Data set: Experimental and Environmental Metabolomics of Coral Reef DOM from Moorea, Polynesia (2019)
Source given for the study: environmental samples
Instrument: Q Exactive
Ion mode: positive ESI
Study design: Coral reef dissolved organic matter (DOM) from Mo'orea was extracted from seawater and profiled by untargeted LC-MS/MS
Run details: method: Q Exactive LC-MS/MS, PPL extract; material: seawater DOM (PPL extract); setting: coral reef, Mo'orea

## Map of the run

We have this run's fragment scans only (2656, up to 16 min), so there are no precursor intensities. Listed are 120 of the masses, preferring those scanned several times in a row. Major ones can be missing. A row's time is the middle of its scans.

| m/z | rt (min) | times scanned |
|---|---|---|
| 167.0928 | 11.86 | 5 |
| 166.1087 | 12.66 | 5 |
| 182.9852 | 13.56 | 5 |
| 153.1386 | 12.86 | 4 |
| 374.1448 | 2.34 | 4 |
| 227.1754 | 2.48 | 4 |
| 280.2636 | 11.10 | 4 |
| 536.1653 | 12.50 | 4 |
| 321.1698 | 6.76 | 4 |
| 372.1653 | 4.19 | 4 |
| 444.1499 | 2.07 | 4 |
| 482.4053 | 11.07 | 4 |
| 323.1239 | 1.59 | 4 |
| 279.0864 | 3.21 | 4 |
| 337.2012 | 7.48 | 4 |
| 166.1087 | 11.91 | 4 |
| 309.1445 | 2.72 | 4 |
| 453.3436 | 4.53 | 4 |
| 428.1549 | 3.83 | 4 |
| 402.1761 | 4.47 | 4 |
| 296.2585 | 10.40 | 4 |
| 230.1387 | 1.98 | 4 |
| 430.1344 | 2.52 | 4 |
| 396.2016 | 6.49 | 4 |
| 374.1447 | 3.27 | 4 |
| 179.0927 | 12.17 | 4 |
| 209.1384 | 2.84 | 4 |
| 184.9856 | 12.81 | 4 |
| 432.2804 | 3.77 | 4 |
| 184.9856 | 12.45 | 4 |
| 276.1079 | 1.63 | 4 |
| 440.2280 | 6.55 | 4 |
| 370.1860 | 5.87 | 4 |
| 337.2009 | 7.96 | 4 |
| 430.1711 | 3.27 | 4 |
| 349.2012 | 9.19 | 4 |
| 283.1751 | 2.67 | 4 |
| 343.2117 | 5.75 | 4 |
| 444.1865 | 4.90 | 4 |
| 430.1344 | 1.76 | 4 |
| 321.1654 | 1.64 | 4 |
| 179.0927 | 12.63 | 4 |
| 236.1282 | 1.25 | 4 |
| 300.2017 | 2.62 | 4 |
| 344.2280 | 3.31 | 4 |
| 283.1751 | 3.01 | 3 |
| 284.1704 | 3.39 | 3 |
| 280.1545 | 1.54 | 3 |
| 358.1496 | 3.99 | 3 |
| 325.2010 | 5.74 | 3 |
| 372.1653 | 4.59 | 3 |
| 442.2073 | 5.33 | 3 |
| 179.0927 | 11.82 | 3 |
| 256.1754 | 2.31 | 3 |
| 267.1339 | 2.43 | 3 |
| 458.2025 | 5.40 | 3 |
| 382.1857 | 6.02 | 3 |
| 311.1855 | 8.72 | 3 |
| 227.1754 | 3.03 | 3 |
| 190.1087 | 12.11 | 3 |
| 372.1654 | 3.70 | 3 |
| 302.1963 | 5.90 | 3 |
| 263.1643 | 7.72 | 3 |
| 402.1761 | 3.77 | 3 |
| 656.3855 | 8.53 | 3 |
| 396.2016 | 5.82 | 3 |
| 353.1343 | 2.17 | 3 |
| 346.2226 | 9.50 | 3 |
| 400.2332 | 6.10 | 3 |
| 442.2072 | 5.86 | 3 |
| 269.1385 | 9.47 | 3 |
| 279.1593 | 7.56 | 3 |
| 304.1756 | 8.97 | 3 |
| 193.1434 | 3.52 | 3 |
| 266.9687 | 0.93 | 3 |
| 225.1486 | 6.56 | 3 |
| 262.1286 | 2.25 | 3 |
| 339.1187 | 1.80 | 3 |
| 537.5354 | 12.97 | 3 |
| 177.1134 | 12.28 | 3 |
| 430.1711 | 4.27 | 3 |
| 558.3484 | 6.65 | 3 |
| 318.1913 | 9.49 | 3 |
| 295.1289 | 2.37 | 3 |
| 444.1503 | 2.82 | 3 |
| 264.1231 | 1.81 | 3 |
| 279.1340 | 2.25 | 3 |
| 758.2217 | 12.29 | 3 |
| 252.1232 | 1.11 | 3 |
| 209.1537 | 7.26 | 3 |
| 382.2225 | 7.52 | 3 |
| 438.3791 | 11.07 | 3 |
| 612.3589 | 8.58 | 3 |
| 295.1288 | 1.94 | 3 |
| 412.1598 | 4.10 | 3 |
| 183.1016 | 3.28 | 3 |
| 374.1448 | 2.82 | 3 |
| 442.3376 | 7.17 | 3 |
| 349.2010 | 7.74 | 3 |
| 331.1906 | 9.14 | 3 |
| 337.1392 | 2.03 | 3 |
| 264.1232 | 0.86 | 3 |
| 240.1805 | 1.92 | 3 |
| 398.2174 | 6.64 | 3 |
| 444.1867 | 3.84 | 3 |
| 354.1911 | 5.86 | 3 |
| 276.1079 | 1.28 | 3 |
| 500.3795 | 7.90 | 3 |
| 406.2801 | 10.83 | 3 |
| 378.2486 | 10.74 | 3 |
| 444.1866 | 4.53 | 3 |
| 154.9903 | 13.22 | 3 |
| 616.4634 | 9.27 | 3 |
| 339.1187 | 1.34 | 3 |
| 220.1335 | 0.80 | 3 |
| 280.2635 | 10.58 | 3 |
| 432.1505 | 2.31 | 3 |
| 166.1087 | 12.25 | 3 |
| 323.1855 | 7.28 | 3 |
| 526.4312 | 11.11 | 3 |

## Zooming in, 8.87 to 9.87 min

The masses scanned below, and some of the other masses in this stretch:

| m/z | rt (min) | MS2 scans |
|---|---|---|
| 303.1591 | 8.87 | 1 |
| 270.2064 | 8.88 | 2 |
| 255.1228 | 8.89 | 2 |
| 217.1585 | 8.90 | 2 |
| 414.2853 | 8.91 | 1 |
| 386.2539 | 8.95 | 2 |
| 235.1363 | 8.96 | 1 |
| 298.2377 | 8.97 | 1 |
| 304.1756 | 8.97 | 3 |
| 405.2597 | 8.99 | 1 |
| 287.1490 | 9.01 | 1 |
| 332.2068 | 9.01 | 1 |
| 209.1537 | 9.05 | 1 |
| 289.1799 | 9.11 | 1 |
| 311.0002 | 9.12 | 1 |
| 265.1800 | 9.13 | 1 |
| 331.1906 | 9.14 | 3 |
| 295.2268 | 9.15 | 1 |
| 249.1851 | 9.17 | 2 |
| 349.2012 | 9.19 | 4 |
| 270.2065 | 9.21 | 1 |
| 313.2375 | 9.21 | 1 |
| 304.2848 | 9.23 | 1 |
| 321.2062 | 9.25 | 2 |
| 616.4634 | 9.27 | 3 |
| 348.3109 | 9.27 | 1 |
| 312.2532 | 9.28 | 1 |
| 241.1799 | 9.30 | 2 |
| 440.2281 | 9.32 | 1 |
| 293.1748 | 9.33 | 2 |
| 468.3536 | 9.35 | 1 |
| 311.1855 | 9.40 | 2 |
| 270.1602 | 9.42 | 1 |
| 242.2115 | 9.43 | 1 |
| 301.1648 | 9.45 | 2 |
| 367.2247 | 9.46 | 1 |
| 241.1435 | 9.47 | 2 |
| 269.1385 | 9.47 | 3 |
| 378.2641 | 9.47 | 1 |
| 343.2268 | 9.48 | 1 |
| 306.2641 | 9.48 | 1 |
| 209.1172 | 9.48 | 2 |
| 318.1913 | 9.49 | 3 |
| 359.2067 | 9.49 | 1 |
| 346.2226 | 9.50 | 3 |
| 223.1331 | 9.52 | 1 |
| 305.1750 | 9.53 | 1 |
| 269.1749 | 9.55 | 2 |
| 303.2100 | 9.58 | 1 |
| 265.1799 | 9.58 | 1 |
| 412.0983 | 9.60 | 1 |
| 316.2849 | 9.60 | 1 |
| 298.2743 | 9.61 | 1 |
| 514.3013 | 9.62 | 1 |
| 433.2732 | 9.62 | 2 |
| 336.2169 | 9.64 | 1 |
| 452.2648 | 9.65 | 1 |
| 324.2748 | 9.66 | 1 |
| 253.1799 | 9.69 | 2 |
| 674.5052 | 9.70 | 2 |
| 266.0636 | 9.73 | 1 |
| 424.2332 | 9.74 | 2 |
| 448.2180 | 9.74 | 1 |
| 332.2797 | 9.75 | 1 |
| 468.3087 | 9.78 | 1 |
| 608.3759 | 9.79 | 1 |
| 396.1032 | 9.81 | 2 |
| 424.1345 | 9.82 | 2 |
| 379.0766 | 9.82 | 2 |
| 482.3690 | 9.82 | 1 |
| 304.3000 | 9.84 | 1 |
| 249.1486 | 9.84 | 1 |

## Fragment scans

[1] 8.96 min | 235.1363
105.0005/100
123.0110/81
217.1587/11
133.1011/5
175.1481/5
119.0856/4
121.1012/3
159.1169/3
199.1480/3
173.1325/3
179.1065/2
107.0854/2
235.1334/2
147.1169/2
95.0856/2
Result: Formula only (level 4): ion C11H23O3S+; adduct uncertain.
Fragment ions: m/z 133.1011 C10H13+ | m/z 123.0110 C3H7O3S+ | m/z 105.0005 C3H5O2S+

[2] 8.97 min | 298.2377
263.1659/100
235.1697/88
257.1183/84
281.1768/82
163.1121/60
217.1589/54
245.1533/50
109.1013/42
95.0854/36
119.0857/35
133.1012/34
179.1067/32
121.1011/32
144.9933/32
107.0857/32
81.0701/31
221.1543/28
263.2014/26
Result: Likely formula C17H28O3 ([M+NH4]+, ion C17H32NO3+). Estimated probability 0.82.
Fragment ions: m/z 263.2014 C17H27O2+ loss of H2O + NH3 | m/z 235.1697 C15H23O2+ | m/z 221.1543 C14H21O2+ | m/z 217.1589 C15H21O+ | m/z 163.1121 C11H15O+ | m/z 133.1012 C10H13+ | m/z 121.1011 C9H13+ | m/z 119.0857 C9H11+ | m/z 109.1013 C8H13+ | m/z 107.0857 C8H11+ | m/z 95.0854 C7H11+ | m/z 81.0701 C6H9+

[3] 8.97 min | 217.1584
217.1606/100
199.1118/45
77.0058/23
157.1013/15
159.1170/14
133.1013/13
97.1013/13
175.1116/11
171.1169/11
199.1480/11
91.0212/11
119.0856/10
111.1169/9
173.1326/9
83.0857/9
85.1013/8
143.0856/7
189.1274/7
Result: Precursor loses H2O to 199.1480, C2H4 to 189.1274, C3H6 to 175.1116, C2H6O to 171.1169. Fragments with one fitting formula: 173.1326 C13H17+, 171.1169 C13H15+, 159.1170 C12H15+, 157.1013 C12H13+, 143.0856 C11H11+, 133.1013 C10H13+, 119.0856 C9H11+, 111.1169 C8H15+, 97.1013 C7H13+, 85.1013 C6H13+, 83.0857 C6H11+.

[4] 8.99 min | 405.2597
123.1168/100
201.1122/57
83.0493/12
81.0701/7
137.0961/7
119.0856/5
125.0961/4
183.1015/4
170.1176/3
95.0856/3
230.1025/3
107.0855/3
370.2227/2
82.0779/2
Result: Best ion formula, uncertain: C19H37N2O7+. Another ion of the same compound would help confirm this. Estimated probability 0.78.
Fragment ions: m/z 201.1122 C10H17O4+ | m/z 183.1015 C10H15O3+ | m/z 137.0961 C9H13O+ | m/z 125.0961 C8H13O+ | m/z 123.1168 C9H15+ | m/z 119.0856 C9H11+ | m/z 83.0493 C5H7O+ | m/z 81.0701 C6H9+

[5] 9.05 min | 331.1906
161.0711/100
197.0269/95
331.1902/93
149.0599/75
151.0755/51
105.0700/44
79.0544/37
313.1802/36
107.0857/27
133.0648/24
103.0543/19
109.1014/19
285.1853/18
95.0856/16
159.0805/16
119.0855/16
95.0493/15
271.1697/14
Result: Composition C20H27O4+; not identified further. Estimated probability 1.00.
Fragment ions: m/z 331.1902 precursor | m/z 313.1802 C20H25O3+ loss of H2O | m/z 285.1853 C19H25O2+ loss of CH2O2 | m/z 271.1697 C18H23O2+ loss of C2H4O2 | m/z 159.0805 C11H11O+ | m/z 151.0755 C9H11O2+ | m/z 149.0599 C9H9O2+ | m/z 133.0648 C9H9O+ | m/z 119.0855 C9H11+ | m/z 109.1014 C8H13+ | m/z 107.0857 C8H11+ | m/z 105.0700 C8H9+ | m/z 103.0543 C8H7+ | m/z 95.0856 C7H11+ | m/z 95.0493 C6H7O+ | m/z 79.0544 C6H7+

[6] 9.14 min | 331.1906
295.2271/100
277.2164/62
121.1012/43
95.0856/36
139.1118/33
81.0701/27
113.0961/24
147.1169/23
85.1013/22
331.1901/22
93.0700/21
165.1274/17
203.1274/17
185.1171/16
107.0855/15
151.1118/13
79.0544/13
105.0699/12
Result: Composition C20H27O4+; not identified further. Estimated probability 0.99.
Fragment ions: m/z 331.1901 precursor | m/z 203.1274 C10H19O4+ | m/z 185.1171 C10H17O3+ | m/z 165.1274 C11H17O+ | m/z 151.1118 C10H15O+ | m/z 147.1169 C11H15+ | m/z 139.1118 C9H15O+ | m/z 121.1012 C9H13+ | m/z 113.0961 C7H13O+ | m/z 107.0855 C8H11+ | m/z 105.0699 C8H9+ | m/z 95.0856 C7H11+ | m/z 93.0700 C7H9+ | m/z 85.1013 C6H13+ | m/z 81.0701 C6H9+ | m/z 79.0544 C6H7+

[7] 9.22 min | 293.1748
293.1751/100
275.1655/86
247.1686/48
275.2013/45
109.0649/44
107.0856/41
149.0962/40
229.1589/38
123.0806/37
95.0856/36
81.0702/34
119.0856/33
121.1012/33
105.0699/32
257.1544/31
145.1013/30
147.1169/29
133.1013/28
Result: Composition C17H25O4+; not identified further. This scan alone may not settle the call. Estimated probability 0.98.
Fragment ions: m/z 293.1751 precursor | m/z 257.1544 C17H21O2+ loss of 2 H2O | m/z 247.1686 C16H23O2+ loss of CH2O2 | m/z 229.1589 C16H21O+ loss of CH2O2 + H2O | m/z 149.0962 C10H13O+ | m/z 147.1169 C11H15+ | m/z 145.1013 C11H13+ | m/z 133.1013 C10H13+ | m/z 123.0806 C8H11O+ | m/z 121.1012 C9H13+ | m/z 119.0856 C9H11+ | m/z 109.0649 C7H9O+ | m/z 107.0856 C8H11+ | m/z 105.0699 C8H9+ | m/z 95.0856 C7H11+ | m/z 81.0702 C6H9+

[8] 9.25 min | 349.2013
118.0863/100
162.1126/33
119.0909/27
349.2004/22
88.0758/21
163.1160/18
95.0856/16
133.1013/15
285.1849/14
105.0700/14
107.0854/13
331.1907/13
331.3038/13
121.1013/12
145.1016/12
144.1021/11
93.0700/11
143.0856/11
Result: Likely formula C20H28O5 ([M+H]+, ion C20H29O5+).

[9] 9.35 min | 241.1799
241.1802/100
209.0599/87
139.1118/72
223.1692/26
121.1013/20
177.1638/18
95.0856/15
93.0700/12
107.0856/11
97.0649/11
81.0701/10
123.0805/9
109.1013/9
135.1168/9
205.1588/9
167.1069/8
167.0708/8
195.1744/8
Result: Likely formula C14H24O3 ([M+H]+, ion C14H25O3+). Estimated probability 0.84.
Fragment ions: m/z 241.1802 precursor | m/z 223.1692 C14H23O2+ loss of H2O | m/z 205.1588 C14H21O+ loss of 2 H2O | m/z 195.1744 C13H23O+ loss of CH2O2 | m/z 177.1638 C13H21+ loss of CH2O2 + H2O | m/z 167.1069 C10H15O2+ loss of C4H10O | m/z 139.1118 C9H15O+ | m/z 135.1168 C10H15+ | m/z 123.0805 C8H11O+ | m/z 121.1013 C9H13+ | m/z 109.1013 C8H13+ | m/z 107.0856 C8H11+ | m/z 97.0649 C6H9O+ | m/z 95.0856 C7H11+ | m/z 93.0700 C7H9+ | m/z 81.0701 C6H9+

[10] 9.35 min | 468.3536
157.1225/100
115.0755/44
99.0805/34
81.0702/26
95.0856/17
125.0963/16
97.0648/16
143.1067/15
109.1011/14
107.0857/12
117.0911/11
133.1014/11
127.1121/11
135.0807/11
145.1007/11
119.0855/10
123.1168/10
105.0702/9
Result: Best ion formula, uncertain: C23H50NO8+. Another ion of the same compound would help confirm this. Estimated probability 0.72.
Fragment ions: m/z 157.1225 C9H17O2+ | m/z 145.1007 C11H13+ | m/z 143.1067 C8H15O2+ | m/z 135.0807 C9H11O+ | m/z 133.1014 C10H13+ | m/z 127.1121 C8H15O+ | m/z 125.0963 C8H13O+ | m/z 123.1168 C9H15+ | m/z 119.0855 C9H11+ | m/z 117.0911 C6H13O2+ | m/z 115.0755 C6H11O2+ | m/z 109.1011 C8H13+ | m/z 107.0857 C8H11+ | m/z 105.0702 C8H9+ | m/z 99.0805 C6H11O+ | m/z 97.0648 C6H9O+ | m/z 95.0856 C7H11+ | m/z 81.0702 C6H9+

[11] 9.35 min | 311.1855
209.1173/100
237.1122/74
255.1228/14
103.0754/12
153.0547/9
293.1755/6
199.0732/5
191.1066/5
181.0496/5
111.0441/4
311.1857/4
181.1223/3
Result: Likely formula C17H26O5 ([M+H]+, ion C17H27O5+). Estimated probability 0.83.
Fragment ions: m/z 311.1857 precursor | m/z 293.1755 C17H25O4+ loss of H2O | m/z 255.1228 C13H19O5+ loss of C4H8 | m/z 237.1122 C13H17O4+ loss of C4H10O | m/z 209.1173 C12H17O3+ | m/z 191.1066 C12H15O2+ | m/z 181.0496 C9H9O4+ | m/z 153.0547 C8H9O3+ | m/z 111.0441 C6H7O2+ | m/z 103.0754 C5H11O2+

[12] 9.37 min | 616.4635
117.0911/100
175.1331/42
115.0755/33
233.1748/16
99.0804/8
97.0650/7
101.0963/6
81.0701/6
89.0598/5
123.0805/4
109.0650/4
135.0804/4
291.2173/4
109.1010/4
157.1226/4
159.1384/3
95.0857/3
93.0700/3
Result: Tentatively PPG (10), CC(O)COC(C)COC(C)COC(C)COC(C)COC(C)COC(C)COC(C)COC(C)COC(C)CO (C30H62O11, [M+NH4]+). Estimated probability 0.67.
Fragment ions: m/z 233.1748 C12H25O4+ | m/z 175.1331 C9H19O3+ | m/z 123.0805 C8H11O+ | m/z 117.0911 C6H13O2+ | m/z 115.0755 C6H11O2+ | m/z 101.0963 C6H13O+ | m/z 99.0804 C6H11O+ | m/z 97.0650 C6H9O+ | m/z 89.0598 C4H9O2+ | m/z 81.0701 C6H9+
Ranked candidates for C30H62O11 [M+NH4]+: PPG (10), CC(O)COC(C)COC(C)COC(C)COC(C)COC(C)COC(C)COC(C)COC(C)COC(C)CO: 0.67 | CC(O)COC(C)COC(C)COC(C)COC(C)COCC(C)OCC(C)OCC(C)OCC(C)OCC(C)O: 0.07 | not listed: 0.26

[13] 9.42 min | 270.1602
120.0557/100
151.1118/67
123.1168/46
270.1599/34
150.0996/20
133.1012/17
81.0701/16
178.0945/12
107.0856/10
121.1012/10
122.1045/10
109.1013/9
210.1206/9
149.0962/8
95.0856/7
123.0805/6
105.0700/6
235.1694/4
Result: Likely formula C16H19N3O ([M+H]+, ion C16H20N3O+). Estimated probability 0.85.
Fragment ions: m/z 270.1599 precursor | m/z 151.1118 C10H15O+ | m/z 149.0962 C10H13O+ | m/z 133.1012 C10H13+ | m/z 123.1168 C9H15+ | m/z 123.0805 C8H11O+ | m/z 121.1012 C9H13+ | m/z 120.0557 C6H6N3+ | m/z 109.1013 C8H13+ | m/z 107.0856 C8H11+ | m/z 105.0700 C8H9+ | m/z 95.0856 C7H11+ | m/z 81.0701 C6H9+

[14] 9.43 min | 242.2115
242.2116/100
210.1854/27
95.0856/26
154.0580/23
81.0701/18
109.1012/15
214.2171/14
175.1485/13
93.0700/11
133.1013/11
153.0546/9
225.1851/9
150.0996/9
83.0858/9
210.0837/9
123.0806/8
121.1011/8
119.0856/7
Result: Tentatively methyl (Z)-13-aminotridec-8-enoate, COC(=O)CCCCCCC=CCCCCN or a related isomer (C14H27NO2, [M+H]+). Estimated probability 0.52.
Fragment ions: m/z 242.2116 precursor | m/z 225.1851 C14H25O2+ loss of NH3 | m/z 214.2171 C13H28NO+ loss of CO | m/z 210.1854 C13H24NO+ loss of CH4O | m/z 175.1485 C13H19+ | m/z 133.1013 C10H13+ | m/z 123.0806 C8H11O+ | m/z 121.1011 C9H13+ | m/z 119.0856 C9H11+ | m/z 109.1012 C8H13+ | m/z 95.0856 C7H11+ | m/z 93.0700 C7H9+ | m/z 83.0858 C6H11+ | m/z 81.0701 C6H9+

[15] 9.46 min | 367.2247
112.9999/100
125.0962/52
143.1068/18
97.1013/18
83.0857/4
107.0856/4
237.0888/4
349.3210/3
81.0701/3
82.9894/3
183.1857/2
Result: Best ion formula, uncertain: C17H36O6P+. Estimated probability 0.85.
Fragment ions: m/z 143.1068 C8H15O2+ | m/z 125.0962 C8H13O+ | m/z 112.9999 CH6O4P+ | m/z 107.0856 C8H11+ | m/z 97.1013 C7H13+ | m/z 83.0857 C6H11+

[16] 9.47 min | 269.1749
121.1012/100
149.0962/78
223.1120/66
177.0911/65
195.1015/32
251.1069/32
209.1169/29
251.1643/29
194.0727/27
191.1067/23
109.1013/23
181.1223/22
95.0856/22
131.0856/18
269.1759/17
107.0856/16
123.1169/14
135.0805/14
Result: Likely formula C15H24O4 ([M+H]+, ion C15H25O4+). Estimated probability 0.86.
Fragment ions: m/z 269.1759 precursor | m/z 251.1643 C15H23O3+ loss of H2O | m/z 209.1169 C12H17O3+ loss of C3H8O | m/z 195.1015 C11H15O3+ loss of C4H10O | m/z 191.1067 C12H15O2+ | m/z 181.1223 C11H17O2+ loss of C4H8O2 | m/z 149.0962 C10H13O+ | m/z 135.0805 C9H11O+ | m/z 131.0856 C10H11+ | m/z 123.1169 C9H15+ | m/z 121.1012 C9H13+ | m/z 109.1013 C8H13+ | m/z 107.0856 C8H11+ | m/z 95.0856 C7H11+

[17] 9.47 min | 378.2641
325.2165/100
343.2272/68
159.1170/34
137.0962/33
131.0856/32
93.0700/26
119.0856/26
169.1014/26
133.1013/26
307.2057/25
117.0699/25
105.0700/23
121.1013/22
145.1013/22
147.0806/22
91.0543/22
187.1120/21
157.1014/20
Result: C22H32O4, [M+NH4]+: Iloprost or an isomer (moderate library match). C(#CC)CC(C)C(O)C=CC1C(O)CC2CC(=CCCCC(=O)O)CC21.
Fragment ions: m/z 343.2272 C22H31O3+ loss of H2O + NH3 | m/z 325.2165 C22H29O2+ loss of 2 H2O + NH3 | m/z 307.2057 C22H27O+ | m/z 187.1120 C13H15O+ | m/z 169.1014 C13H13+ | m/z 159.1170 C12H15+ | m/z 157.1014 C12H13+ | m/z 145.1013 C11H13+ | m/z 133.1013 C10H13+ | m/z 131.0856 C10H11+ | m/z 121.1013 C9H13+ | m/z 119.0856 C9H11+ | m/z 117.0699 C9H9+ | m/z 105.0700 C8H9+ | m/z 93.0700 C7H9+ | m/z 91.0543 C7H7+

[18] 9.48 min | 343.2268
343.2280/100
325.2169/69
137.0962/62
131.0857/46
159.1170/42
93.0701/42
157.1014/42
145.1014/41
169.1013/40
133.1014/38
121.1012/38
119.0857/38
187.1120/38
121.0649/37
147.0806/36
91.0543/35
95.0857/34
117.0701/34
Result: Comes out with scan 17, and together they fit one molecule, C22H32O4, as [M+NH4]+ there and [M+H-H2O]+ here. The ion is then C22H31O3+.
Fragment ions: m/z 343.2280 precursor | m/z 325.2169 C22H29O2+ loss of H2O | m/z 187.1120 C13H15O+ | m/z 169.1013 C13H13+ | m/z 159.1170 C12H15+ | m/z 157.1014 C12H13+ | m/z 147.0806 C10H11O+ | m/z 145.1014 C11H13+ | m/z 137.0962 C9H13O+ | m/z 133.1014 C10H13+ | m/z 131.0857 C10H11+ | m/z 121.1012 C9H13+ | m/z 121.0649 C8H9O+ | m/z 119.0857 C9H11+ | m/z 117.0701 C9H9+ | m/z 95.0857 C7H11+ | m/z 93.0701 C7H9+ | m/z 91.0543 C7H7+

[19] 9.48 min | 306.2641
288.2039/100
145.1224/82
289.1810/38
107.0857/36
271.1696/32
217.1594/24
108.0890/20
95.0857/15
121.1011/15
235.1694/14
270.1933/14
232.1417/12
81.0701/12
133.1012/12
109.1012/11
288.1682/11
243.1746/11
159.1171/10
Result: Best ion formula, uncertain: C16H36NO4+.

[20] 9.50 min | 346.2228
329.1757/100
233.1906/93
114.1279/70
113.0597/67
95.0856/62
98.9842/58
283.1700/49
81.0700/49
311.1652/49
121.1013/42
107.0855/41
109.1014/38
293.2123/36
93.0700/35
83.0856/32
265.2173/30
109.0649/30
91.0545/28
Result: Composition C17H32NO6+; not identified further. This scan alone may not settle the call. Estimated probability 0.95.
Fragment ions: m/z 233.1906 C16H25O+ | m/z 121.1013 C9H13+ | m/z 113.0597 C6H9O2+ | m/z 109.1014 C8H13+ | m/z 109.0649 C7H9O+ | m/z 107.0855 C8H11+ | m/z 95.0856 C7H11+ | m/z 93.0700 C7H9+ | m/z 91.0545 C7H7+ | m/z 83.0856 C6H11+ | m/z 81.0700 C6H9+

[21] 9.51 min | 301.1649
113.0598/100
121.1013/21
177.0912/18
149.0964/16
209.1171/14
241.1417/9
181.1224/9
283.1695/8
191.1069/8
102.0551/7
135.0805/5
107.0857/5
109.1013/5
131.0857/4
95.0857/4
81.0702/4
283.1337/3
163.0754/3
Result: Likely formula C15H24O6 ([M+H]+, ion C15H25O6+). This scan alone may not settle the call. Estimated probability 0.82.
Fragment ions: m/z 209.1171 C12H17O3+ loss of C3H8O3 | m/z 191.1069 C12H15O2+ | m/z 181.1224 C11H17O2+ | m/z 149.0964 C10H13O+ | m/z 135.0805 C9H11O+ | m/z 131.0857 C10H11+ | m/z 121.1013 C9H13+ | m/z 113.0598 C6H9O2+ | m/z 109.1013 C8H13+ | m/z 107.0857 C8H11+ | m/z 95.0857 C7H11+ | m/z 81.0702 C6H9+

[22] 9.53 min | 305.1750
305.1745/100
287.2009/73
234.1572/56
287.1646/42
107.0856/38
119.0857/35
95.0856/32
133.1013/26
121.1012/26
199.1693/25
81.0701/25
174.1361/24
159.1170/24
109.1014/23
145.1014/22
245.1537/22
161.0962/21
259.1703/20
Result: Composition C18H25O4+; not identified further. Estimated probability 1.00.
Fragment ions: m/z 305.1745 precursor | m/z 287.1646 C18H23O3+ loss of H2O | m/z 259.1703 C17H23O2+ loss of CH2O2 | m/z 245.1537 C16H21O2+ loss of C2H4O2 | m/z 161.0962 C11H13O+ | m/z 159.1170 C12H15+ | m/z 145.1014 C11H13+ | m/z 133.1013 C10H13+ | m/z 121.1012 C9H13+ | m/z 119.0857 C9H11+ | m/z 109.1014 C8H13+ | m/z 107.0856 C8H11+ | m/z 95.0856 C7H11+ | m/z 81.0701 C6H9+

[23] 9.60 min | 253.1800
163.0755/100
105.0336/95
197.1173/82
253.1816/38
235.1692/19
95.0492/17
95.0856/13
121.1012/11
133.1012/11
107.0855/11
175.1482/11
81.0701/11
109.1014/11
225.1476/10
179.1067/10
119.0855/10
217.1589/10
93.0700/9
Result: Likely formula C15H24O3 ([M+H]+, ion C15H25O3+). Estimated probability 0.93.
Fragment ions: m/z 253.1816 precursor | m/z 235.1692 C15H23O2+ loss of H2O | m/z 217.1589 C15H21O+ loss of 2 H2O | m/z 197.1173 C11H17O3+ loss of C4H8 | m/z 179.1067 C11H15O2+ loss of C4H10O | m/z 175.1482 C13H19+ loss of C2H6O3 | m/z 133.1012 C10H13+ | m/z 121.1012 C9H13+ | m/z 119.0855 C9H11+ | m/z 109.1014 C8H13+ | m/z 107.0855 C8H11+ | m/z 105.0336 C7H5O+ | m/z 95.0856 C7H11+ | m/z 95.0492 C6H7O+ | m/z 93.0700 C7H9+ | m/z 81.0701 C6H9+

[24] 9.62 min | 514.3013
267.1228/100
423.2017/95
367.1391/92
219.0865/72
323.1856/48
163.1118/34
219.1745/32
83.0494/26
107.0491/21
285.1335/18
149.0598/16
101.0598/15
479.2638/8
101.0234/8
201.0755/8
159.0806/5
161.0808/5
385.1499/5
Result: Likely formula C26H40O9 ([M+NH4]+, ion C26H44NO9+). Estimated probability 0.97. Likely class: Benzene and substituted derivatives.
Fragment ions: m/z 479.2638 C26H39O8+ loss of H2O + NH3 | m/z 385.1499 C18H25O9+ | m/z 323.1856 C18H27O5+ | m/z 285.1335 C14H21O6+ | m/z 267.1228 C14H19O5+ | m/z 219.1745 C15H23O+ | m/z 219.0865 C9H15O6+ | m/z 201.0755 C9H13O5+ | m/z 163.1118 C11H15O+ | m/z 161.0808 C7H13O4+ | m/z 159.0806 C11H11O+ | m/z 149.0598 C9H9O2+ | m/z 107.0491 C7H7O+ | m/z 101.0598 C5H9O2+ | m/z 101.0234 C4H5O3+ | m/z 83.0494 C5H7O+
Ranked candidates for C26H40O9 [M+NH4]+: CC(C)(C)c1cc(CCC(=O)OCC(CO)(CO)COC(=O)CCC(=O)O)cc(C(C)(C)C)c1O (in silico): 0.17 | not listed: 0.83

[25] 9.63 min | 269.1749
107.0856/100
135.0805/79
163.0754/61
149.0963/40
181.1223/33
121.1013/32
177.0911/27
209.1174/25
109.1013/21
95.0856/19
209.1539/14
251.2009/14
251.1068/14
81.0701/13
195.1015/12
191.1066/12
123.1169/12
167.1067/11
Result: Likely formula C15H24O4 ([M+H]+, ion C15H25O4+). Estimated probability 0.72.
Fragment ions: m/z 209.1539 C13H21O2+ loss of C2H4O2 | m/z 209.1174 C12H17O3+ loss of C3H8O | m/z 195.1015 C11H15O3+ loss of C4H10O | m/z 191.1066 C12H15O2+ | m/z 181.1223 C11H17O2+ loss of C4H8O2 | m/z 167.1067 C10H15O2+ | m/z 149.0963 C10H13O+ | m/z 135.0805 C9H11O+ | m/z 123.1169 C9H15+ | m/z 121.1013 C9H13+ | m/z 109.1013 C8H13+ | m/z 107.0856 C8H11+ | m/z 95.0856 C7H11+ | m/z 81.0701 C6H9+

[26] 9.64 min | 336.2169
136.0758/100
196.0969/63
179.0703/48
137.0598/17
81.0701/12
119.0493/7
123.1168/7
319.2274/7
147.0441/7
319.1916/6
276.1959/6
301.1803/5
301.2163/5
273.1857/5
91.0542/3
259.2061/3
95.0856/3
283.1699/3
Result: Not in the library, but it fragments like Tyr-C9:0 (CCCCCCCCC(=O)NC(Cc1ccc(O)cc1)C(=O)O) offset by +14.0157 = +CH2. Likely C19H29NO4, observed as [M+H]+. Suggests one more CH2 (methylated form or homolog). The link is tentative.
Fragment ions: m/z 276.1959 C17H26NO2+ loss of C2H4O2 | m/z 196.0969 C10H14NO3+ | m/z 179.0703 C10H11O3+ | m/z 147.0441 C9H7O2+ | m/z 137.0598 C8H9O2+ | m/z 136.0758 C8H10NO+ | m/z 123.1168 C9H15+ | m/z 119.0493 C8H7O+ | m/z 95.0856 C7H11+ | m/z 91.0542 C7H7+ | m/z 81.0701 C6H9+

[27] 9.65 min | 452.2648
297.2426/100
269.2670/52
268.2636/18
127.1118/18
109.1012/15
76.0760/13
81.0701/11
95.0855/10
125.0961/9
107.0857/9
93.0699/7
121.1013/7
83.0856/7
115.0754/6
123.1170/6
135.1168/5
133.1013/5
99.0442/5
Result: Fragments with one fitting formula: 135.1168 C10H15+, 133.1013 C10H13+, 127.1118 C8H15O+, 125.0961 C8H13O+, 123.1170 C9H15+, 121.1013 C9H13+, 115.0754 C6H11O2+, 109.1012 C8H13+, 107.0857 C8H11+, 95.0855 C7H11+, 93.0699 C7H9+, 83.0856 C6H11+, 81.0701 C6H9+, 76.0760 C3H10NO+.

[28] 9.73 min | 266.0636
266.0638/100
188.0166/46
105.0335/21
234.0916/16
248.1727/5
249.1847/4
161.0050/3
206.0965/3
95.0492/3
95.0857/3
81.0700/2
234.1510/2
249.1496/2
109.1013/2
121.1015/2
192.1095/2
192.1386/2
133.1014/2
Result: Likely formula C16H11NOS ([M+H]+, ion C16H12NOS+). Estimated probability 0.82.
Fragment ions: m/z 266.0638 precursor | m/z 234.0916 C16H12NO+ loss of S | m/z 206.0965 C15H12N+ loss of COS | m/z 188.0166 C10H6NOS+ loss of C6H6 | m/z 161.0050 C9H5OS+ | m/z 105.0335 C7H5O+ | m/z 95.0492 C6H7O+

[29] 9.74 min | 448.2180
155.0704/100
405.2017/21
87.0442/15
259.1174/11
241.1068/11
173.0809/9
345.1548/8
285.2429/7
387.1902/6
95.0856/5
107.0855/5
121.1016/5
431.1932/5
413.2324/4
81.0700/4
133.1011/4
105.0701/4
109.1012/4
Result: Likely formula C20H30O10 ([M+NH4]+, ion C20H34NO10+). Estimated probability 0.97.
Fragment ions: m/z 345.1548 C16H25O8+ | m/z 285.2429 C17H33O3+ | m/z 259.1174 C12H19O6+ | m/z 241.1068 C12H17O5+ | m/z 173.0809 C8H13O4+ | m/z 155.0704 C8H11O3+ | m/z 121.1016 C9H13+ | m/z 107.0855 C8H11+ | m/z 95.0856 C7H11+ | m/z 87.0442 C4H7O2+
Ranked candidates for C20H30O10 [M+NH4]+: CC1CC(=O)OC(C)CC(=O)OC(C)CC(=O)OC(C)CC(=O)OC(C)CC(=O)O1: 0.44 | not listed: 0.56

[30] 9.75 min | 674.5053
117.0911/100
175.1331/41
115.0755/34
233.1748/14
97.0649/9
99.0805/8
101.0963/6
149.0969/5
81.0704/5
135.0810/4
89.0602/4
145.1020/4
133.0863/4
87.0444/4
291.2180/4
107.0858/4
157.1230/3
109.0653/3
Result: Tentatively PPG (11), CC(O)COC(C)COC(C)COC(C)COC(C)COC(C)COC(C)COC(C)COC(C)COC(C)COC(C)CO (C33H68O12, [M+NH4]+). Estimated probability 0.69. Likely class: Organooxygen compounds.
Fragment ions: m/z 233.1748 C12H25O4+ | m/z 175.1331 C9H19O3+ | m/z 149.0969 C10H13O+ | m/z 117.0911 C6H13O2+ | m/z 115.0755 C6H11O2+ | m/z 101.0963 C6H13O+ | m/z 99.0805 C6H11O+ | m/z 97.0649 C6H9O+ | m/z 81.0704 C6H9+
Ranked candidates for C33H68O12 [M+NH4]+: PPG (11), CC(O)COC(C)COC(C)COC(C)COC(C)COC(C)COC(C)COC(C)COC(C)COC(C)COC(C)CO: 0.69 | not listed: 0.31

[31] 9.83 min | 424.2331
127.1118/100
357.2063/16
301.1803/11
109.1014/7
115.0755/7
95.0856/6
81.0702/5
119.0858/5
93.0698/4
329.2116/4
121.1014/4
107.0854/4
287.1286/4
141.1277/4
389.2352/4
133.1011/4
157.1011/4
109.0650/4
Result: Likely formula C22H30O7 ([M+NH4]+, ion C22H34NO7+). This scan alone may not settle the call. Estimated probability 0.91.
Fragment ions: m/z 329.2116 C21H29O3+ loss of CH5NO4 | m/z 301.1803 C19H25O3+ | m/z 141.1277 C9H17O+ | m/z 133.1011 C10H13+ | m/z 127.1118 C8H15O+ | m/z 121.1014 C9H13+ | m/z 119.0858 C9H11+ | m/z 115.0755 C6H11O2+ | m/z 109.1014 C8H13+ | m/z 107.0854 C8H11+ | m/z 95.0856 C7H11+ | m/z 93.0698 C7H9+ | m/z 81.0702 C6H9+

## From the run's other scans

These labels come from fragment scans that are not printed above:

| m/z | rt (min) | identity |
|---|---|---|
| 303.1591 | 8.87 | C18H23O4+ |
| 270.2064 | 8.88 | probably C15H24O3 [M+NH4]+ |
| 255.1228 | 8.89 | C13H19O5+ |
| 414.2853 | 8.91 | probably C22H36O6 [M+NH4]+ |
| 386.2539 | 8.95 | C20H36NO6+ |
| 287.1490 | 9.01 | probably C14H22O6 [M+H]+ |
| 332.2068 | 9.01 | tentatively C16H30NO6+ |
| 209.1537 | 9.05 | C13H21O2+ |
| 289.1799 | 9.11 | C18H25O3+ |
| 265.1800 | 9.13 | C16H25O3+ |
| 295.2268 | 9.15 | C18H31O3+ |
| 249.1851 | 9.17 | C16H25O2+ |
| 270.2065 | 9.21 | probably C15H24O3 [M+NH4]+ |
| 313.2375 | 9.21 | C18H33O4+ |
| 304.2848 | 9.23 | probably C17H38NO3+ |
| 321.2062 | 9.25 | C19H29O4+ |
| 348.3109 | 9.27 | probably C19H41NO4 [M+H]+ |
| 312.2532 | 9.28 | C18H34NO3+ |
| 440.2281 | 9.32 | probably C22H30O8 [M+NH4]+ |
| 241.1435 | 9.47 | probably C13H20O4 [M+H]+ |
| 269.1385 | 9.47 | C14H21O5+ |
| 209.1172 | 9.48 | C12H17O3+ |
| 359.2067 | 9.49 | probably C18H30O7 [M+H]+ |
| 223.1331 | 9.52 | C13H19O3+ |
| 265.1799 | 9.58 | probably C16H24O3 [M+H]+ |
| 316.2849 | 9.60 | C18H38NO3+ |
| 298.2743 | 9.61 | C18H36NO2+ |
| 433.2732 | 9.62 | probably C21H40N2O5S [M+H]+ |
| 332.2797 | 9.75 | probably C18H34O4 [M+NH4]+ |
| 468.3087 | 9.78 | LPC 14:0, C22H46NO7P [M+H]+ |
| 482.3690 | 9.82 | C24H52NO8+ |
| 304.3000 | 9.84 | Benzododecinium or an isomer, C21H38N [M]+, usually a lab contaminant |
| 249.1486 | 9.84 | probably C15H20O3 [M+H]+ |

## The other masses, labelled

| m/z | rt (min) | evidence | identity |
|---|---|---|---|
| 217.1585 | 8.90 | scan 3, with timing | probably [M+H-2H2O]+ of the molecule that gives 270.2064 (C15H24O3) |
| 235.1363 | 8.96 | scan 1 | C11H23O3S+ |
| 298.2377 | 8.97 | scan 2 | probably C17H28O3 [M+NH4]+ |
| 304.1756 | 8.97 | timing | probably [M+NH4]+ of the molecule that gives 287.1490 (C14H22O6) |
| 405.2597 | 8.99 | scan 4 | tentatively C19H37N2O7+ |
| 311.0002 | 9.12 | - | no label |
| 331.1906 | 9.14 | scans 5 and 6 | C20H27O4+ |
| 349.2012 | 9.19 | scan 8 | probably C20H28O5 [M+H]+ |
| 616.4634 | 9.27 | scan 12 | tentatively PPG (10), C30H62O11 [M+NH4]+, usually a lab contaminant |
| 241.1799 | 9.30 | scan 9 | probably C14H24O3 [M+H]+ |
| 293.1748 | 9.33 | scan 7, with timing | probably [M+H-H2O]+ of the molecule that gives 311.1855 (C17H26O5) |
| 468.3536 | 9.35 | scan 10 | tentatively C23H50NO8+ |
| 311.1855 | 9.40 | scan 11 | probably C17H26O5 [M+H]+ |
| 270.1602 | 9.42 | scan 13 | probably C16H19N3O [M+H]+ |
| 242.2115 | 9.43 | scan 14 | tentatively methyl (Z)-13-aminotridec-8-enoate or an isomer, C14H27NO2 [M+H]+ |
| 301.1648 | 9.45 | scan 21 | probably C15H24O6 [M+H]+ |
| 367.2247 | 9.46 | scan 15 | tentatively C17H36O6P+ |
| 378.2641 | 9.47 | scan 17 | tentatively Iloprost or an isomer, C22H32O4 [M+NH4]+ |
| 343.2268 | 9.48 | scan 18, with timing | probably [M+H-H2O]+ of the molecule that gives 378.2641 (tentatively Iloprost or an isomer) |
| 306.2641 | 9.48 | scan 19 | tentatively C16H36NO4+ |
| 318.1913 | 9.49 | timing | probably [M+NH4]+ of the molecule that gives 301.1648 (C15H24O6) |
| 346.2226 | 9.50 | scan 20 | probably C17H32NO6+ |
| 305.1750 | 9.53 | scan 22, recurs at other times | C18H25O4+ (perhaps background, or a peak's tail) |
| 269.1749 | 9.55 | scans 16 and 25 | probably C15H24O4 [M+H]+ |
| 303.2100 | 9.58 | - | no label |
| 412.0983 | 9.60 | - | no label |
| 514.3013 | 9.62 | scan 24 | probably C26H40O9 [M+NH4]+ |
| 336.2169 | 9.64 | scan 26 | probably C19H29NO4 [M+H]+ |
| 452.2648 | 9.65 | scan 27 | no label |
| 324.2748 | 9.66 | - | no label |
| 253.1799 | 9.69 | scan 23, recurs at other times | probably C15H24O3 [M+H]+ (perhaps background, or a peak's tail) |
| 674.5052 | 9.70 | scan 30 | tentatively PPG (11), C33H68O12 [M+NH4]+, usually a lab contaminant |
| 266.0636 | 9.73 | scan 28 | probably C16H11NOS [M+H]+ |
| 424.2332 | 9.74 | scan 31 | probably C22H30O7 [M+NH4]+ |
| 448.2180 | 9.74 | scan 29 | probably C20H30O10 [M+NH4]+ |
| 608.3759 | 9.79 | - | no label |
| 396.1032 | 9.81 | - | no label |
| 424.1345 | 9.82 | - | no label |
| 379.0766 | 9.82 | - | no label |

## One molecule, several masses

- At 8.88 min, 2 masses probably come from one molecule, C15H24O3: 270.2064 [M+NH4]+ and 217.1585 [M+H-2H2O]+.
- At 9.01 min, 2 masses probably come from one molecule, C14H22O6: 287.1490 [M+H]+ and 304.1756 [M+NH4]+.
- At 9.40 min, 2 masses probably come from one molecule, C17H26O5: 311.1855 [M+H]+ and 293.1748 [M+H-H2O]+.
- At 9.45 min, 2 masses probably come from one molecule, C15H24O6: 301.1648 [M+H]+ and 318.1913 [M+NH4]+.
- At 9.47 min, 2 masses probably come from one molecule, tentatively Iloprost or an isomer (C22H32O4): 378.2641 [M+NH4]+ and 343.2268 [M+H-H2O]+.